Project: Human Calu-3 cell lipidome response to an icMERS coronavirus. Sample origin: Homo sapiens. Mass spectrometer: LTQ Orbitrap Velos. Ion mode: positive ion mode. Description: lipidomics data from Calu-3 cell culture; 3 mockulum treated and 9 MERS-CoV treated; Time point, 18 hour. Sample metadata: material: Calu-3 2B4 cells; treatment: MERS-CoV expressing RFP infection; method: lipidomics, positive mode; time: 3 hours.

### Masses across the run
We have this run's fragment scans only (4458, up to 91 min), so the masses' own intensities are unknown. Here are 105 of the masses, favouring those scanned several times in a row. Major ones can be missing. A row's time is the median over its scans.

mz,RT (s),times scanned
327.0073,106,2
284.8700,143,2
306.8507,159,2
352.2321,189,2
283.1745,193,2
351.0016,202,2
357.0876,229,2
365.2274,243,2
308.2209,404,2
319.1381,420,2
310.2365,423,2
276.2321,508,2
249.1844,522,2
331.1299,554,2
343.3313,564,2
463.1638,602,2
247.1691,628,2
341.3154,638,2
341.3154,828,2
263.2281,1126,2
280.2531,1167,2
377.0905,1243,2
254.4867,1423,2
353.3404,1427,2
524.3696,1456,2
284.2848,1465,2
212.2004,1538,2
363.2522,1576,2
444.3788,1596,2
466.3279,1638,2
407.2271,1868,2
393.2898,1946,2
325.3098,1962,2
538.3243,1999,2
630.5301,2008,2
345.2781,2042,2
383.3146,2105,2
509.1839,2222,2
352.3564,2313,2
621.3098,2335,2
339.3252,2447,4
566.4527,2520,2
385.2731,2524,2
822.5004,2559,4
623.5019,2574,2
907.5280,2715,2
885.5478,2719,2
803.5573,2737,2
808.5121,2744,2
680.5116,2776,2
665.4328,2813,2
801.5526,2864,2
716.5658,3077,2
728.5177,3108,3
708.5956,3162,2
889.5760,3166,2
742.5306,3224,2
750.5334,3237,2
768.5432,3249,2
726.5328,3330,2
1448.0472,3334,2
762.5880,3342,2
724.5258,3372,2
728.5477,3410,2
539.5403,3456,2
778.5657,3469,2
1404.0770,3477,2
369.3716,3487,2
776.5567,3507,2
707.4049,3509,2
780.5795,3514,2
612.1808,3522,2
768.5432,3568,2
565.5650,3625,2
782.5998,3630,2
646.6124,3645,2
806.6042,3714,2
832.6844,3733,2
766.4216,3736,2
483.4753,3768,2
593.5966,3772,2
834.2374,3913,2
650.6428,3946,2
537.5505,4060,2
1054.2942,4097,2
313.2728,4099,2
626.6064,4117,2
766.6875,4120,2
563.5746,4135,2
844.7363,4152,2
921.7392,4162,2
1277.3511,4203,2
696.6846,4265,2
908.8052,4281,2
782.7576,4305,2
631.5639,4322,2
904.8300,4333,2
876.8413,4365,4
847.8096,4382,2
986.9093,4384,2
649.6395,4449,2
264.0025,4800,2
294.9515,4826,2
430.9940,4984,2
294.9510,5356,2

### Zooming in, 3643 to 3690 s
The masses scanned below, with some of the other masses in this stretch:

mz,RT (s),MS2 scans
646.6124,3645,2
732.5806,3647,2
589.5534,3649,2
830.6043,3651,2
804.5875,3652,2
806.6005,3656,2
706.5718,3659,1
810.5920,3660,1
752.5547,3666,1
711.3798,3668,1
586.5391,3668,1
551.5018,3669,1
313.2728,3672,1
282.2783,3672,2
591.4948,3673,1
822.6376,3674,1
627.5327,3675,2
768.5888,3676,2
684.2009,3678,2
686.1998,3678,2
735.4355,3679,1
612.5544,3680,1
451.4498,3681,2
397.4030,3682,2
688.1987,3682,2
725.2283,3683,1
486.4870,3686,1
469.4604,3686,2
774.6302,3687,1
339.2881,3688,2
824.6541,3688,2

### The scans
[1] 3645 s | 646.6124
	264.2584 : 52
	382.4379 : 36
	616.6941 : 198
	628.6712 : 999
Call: Likely inorganic or metal-containing ion. (p = 0.65)

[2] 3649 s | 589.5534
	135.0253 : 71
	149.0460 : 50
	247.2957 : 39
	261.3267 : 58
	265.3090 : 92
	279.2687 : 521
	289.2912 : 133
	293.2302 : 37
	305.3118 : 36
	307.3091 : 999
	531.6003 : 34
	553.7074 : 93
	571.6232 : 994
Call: Composition C39H73O3+; not identified further. A better scan would help confirm this. Some main peaks are unassigned, so the spectrum may be mixed.

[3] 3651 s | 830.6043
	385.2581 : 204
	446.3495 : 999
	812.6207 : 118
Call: Composition C49H85NO7P+; not identified further. A better scan would help confirm this. (p = 0.97)

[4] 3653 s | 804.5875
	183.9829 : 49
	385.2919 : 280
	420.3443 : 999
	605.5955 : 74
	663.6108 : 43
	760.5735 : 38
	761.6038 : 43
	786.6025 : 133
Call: Composition C47H83NO7P+; not identified further. A better scan would help confirm this.

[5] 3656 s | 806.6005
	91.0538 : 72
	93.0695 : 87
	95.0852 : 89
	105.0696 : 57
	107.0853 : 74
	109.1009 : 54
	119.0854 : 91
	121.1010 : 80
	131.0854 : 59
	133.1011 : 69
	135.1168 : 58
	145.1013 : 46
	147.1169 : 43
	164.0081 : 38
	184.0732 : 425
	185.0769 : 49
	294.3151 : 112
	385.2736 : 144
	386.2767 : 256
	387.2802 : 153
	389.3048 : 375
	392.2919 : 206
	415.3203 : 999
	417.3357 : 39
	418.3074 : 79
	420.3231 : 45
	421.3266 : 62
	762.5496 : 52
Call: Tentative composition C47H85NO7P+. (p = 0.69).
Peak assignments:
- m/z 91.0538 C7H7+
- m/z 93.0695 C7H9+
- m/z 95.0852 C7H11+
- m/z 105.0696 C8H9+
- m/z 107.0853 C8H11+
- m/z 109.1009 C8H13+
- m/z 119.0854 C9H11+
- m/z 121.1010 C9H13+
- m/z 131.0854 C10H11+
- m/z 133.1011 C10H13+
- m/z 135.1168 C10H15+
- m/z 145.1013 C11H13+
- m/z 147.1169 C11H15+
- m/z 184.0732 C5H15NO4P+
- m/z 294.3151 C20H40N+
- m/z 385.2736 C25H37O3+
- m/z 389.3048 C25H41O3+
- m/z 392.2919 C20H43NO4P+
- m/z 415.3203 C27H43O3+
- m/z 418.3074 C22H45NO4P+
- m/z 420.3231 C22H47NO4P+

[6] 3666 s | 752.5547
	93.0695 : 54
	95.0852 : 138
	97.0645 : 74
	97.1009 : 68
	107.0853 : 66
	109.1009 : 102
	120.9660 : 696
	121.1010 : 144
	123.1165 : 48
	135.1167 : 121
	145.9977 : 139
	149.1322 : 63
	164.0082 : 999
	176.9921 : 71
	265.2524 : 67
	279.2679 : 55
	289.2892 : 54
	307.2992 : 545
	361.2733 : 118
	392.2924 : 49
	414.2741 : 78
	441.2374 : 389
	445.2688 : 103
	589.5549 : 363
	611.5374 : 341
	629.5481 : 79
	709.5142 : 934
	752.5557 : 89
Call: Precursor loses C2H8NO4P to 611.5374. Fragments with one fitting formula: 149.1322 C11H17+, 135.1167 C10H15+, 121.1010 C9H13+, 109.1009 C8H13+, 107.0853 C8H11+, 97.1009 C7H13+, 97.0645 C6H9O+, 95.0852 C7H11+, 93.0695 C7H9+.

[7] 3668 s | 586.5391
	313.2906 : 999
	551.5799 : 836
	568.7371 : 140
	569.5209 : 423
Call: Composition C35H72NO5+; not identified further. A better scan would help confirm this.

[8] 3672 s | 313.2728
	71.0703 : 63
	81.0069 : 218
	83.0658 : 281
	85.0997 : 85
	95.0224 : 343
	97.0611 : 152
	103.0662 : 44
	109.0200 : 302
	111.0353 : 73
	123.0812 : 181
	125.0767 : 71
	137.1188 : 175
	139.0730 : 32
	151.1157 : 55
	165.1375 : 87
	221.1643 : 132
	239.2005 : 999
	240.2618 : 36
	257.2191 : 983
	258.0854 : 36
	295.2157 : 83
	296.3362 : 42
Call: Tentative composition C19H37O3+.

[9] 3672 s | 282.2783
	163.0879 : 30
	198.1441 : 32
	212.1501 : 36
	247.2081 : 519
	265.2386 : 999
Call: Tentative composition C18H36NO+.

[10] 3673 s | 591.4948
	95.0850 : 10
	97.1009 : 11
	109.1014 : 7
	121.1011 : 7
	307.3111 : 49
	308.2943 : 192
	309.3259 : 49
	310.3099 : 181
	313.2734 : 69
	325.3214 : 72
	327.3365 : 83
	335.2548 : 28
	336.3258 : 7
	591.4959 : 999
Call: Tentative composition C35H68NaO5+.

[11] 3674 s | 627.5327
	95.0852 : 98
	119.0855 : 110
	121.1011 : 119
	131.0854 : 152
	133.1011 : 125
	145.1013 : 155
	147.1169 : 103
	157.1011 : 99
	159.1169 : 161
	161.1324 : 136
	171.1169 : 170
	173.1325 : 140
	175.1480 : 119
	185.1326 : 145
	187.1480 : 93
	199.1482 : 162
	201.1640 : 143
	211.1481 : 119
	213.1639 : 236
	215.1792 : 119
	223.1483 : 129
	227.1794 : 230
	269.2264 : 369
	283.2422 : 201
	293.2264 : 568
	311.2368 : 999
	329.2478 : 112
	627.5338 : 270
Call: Composition C41H71O4+; not identified further. (p = 0.99). Class: Glycerolipids.
Peak assignments:
- m/z 95.0852 C7H11+
- m/z 119.0855 C9H11+
- m/z 121.1011 C9H13+
- m/z 131.0854 C10H11+
- m/z 133.1011 C10H13+
- m/z 145.1013 C11H13+
- m/z 147.1169 C11H15+
- m/z 157.1011 C12H13+
- m/z 159.1169 C12H15+
- m/z 161.1324 C12H17+
- m/z 171.1169 C13H15+
- m/z 173.1325 C13H17+
- m/z 175.1480 C13H19+
- m/z 185.1326 C14H17+
- m/z 187.1480 C14H19+
- m/z 199.1482 C15H19+
- m/z 201.1640 C15H21+
- m/z 211.1481 C16H19+
- m/z 213.1639 C16H21+
- m/z 215.1792 C16H23+
- m/z 223.1483 C17H19+
- m/z 227.1794 C17H23+
- m/z 269.2264 C20H29+
- m/z 283.2422 C21H31+
- m/z 293.2264 C22H29+
- m/z 311.2368 C22H31O+
- m/z 329.2478 C22H33O2+
- m/z 627.5338 C41H71O4+ (precursor)

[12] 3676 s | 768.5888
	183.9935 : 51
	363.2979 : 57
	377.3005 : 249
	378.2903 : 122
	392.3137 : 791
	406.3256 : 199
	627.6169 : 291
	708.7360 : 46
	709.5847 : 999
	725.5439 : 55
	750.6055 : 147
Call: Tentative composition C44H83NO7P+. A better scan would help confirm this.

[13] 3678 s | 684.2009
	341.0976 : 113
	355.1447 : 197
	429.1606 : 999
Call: Likely siloxane background ion. A better scan would help confirm this. (p = 0.93)

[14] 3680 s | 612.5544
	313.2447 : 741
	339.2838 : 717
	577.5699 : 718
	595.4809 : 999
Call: Composition C37H74NO5+; not identified further. Some main peaks are unassigned, so the spectrum may be mixed.

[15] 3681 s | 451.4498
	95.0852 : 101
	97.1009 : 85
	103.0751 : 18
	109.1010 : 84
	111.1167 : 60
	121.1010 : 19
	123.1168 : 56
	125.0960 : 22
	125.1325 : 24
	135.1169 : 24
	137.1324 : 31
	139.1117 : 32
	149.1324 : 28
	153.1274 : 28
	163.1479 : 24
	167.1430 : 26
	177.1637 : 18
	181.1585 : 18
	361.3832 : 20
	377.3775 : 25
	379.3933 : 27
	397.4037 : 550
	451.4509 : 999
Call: Level 4: C30H59O2+.
Peak assignments:
- m/z 95.0852 C7H11+
- m/z 97.1009 C7H13+
- m/z 109.1010 C8H13+
- m/z 111.1167 C8H15+
- m/z 123.1168 C9H15+
- m/z 125.0960 C8H13O+
- m/z 125.1325 C9H17+
- m/z 135.1169 C10H15+
- m/z 137.1324 C10H17+
- m/z 139.1117 C9H15O+
- m/z 149.1324 C11H17+
- m/z 153.1274 C10H17O+
- m/z 163.1479 C12H19+
- m/z 167.1430 C11H19O+
- m/z 377.3775 C26H49O+ (C4H10O lost)
- m/z 379.3933 C26H51O+ (C4H8O lost)
- m/z 397.4037 C26H53O2+ (C4H6 lost)
- m/z 451.4509 C30H59O2+ (precursor)

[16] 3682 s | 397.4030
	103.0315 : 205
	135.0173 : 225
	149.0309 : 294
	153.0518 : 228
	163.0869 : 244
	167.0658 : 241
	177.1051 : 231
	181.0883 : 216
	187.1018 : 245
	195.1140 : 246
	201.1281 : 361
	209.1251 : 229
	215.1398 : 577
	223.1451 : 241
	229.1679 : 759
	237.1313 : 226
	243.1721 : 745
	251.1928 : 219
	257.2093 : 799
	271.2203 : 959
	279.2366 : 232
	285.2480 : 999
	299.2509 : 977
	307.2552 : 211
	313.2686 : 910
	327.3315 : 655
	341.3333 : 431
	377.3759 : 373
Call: Tentative composition C26H53O2+. Some main peaks are unassigned, so the spectrum may be mixed.

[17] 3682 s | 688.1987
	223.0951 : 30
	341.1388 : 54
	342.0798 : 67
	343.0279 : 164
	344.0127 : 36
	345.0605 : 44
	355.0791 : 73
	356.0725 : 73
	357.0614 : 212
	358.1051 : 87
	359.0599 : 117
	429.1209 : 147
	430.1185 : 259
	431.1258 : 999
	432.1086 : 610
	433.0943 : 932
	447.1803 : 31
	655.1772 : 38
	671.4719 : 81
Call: Formula candidates: C34H35NNaO13+, score 0.17.

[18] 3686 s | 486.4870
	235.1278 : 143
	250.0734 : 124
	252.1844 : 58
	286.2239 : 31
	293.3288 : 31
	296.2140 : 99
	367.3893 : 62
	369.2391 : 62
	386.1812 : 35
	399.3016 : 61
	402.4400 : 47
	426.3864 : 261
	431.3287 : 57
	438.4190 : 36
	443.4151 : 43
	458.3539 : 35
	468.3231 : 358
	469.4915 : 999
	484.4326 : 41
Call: Tentative composition C30H64NO3+.

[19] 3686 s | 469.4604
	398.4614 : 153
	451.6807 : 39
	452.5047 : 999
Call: Tentative composition C30H61O3+. A better scan would help confirm this. Some main peaks are unassigned, so the spectrum may be mixed.

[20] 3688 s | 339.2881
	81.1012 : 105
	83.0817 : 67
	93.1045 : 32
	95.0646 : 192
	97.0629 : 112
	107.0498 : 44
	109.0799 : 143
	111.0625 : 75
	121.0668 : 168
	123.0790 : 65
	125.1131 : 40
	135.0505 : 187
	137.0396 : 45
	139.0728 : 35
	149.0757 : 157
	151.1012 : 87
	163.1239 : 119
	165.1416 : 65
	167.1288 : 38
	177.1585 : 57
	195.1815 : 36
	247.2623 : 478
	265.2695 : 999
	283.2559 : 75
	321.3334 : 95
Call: Composition C21H39O3+; not identified further. A better scan would help confirm this.

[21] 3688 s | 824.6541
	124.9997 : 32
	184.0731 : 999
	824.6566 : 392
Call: [M+H]+ of PC O-40:4, C48H90NO7P. (p = 0.93).
Peak assignments:
- m/z 184.0731 C5H15NO4P+
- m/z 824.6566 C48H91NO7P+ (precursor)

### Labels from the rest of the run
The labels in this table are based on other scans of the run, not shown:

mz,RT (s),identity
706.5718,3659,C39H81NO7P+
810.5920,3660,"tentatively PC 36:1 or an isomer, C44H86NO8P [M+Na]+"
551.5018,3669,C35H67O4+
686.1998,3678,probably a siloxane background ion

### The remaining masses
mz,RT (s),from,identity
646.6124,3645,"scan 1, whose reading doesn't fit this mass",unlabelled
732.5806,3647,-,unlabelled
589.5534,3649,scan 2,probably C39H73O3+ (the spectrum may be mixed)
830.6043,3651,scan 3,probably C49H85NO7P+
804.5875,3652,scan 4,probably C47H83NO7P+
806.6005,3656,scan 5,tentatively C47H85NO7P+
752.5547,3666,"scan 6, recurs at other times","unlabelled (perhaps background, or a peak's tail)"
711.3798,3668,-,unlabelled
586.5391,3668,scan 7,probably C35H72NO5+
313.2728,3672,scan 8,tentatively C19H37O3+
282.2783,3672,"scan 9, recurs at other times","tentatively C18H36NO+ (perhaps background, or a peak's tail)"
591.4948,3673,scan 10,tentatively C35H68NaO5+
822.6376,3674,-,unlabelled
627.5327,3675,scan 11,C41H71O4+
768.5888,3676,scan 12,tentatively C44H83NO7P+
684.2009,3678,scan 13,probably a siloxane background ion
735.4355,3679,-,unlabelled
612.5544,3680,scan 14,probably C37H74NO5+ (the spectrum may be mixed)
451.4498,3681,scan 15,C30H59O2+
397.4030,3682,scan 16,tentatively C26H53O2+ (the spectrum may be mixed)
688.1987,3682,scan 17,unlabelled
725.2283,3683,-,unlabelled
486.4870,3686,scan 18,tentatively C30H64NO3+
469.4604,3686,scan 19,tentatively C30H61O3+ (the spectrum may be mixed)
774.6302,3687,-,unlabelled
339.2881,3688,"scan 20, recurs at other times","probably C21H39O3+ (perhaps background, or a peak's tail)"
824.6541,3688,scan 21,"PC O-40:4, C48H90NO7P [M+H]+"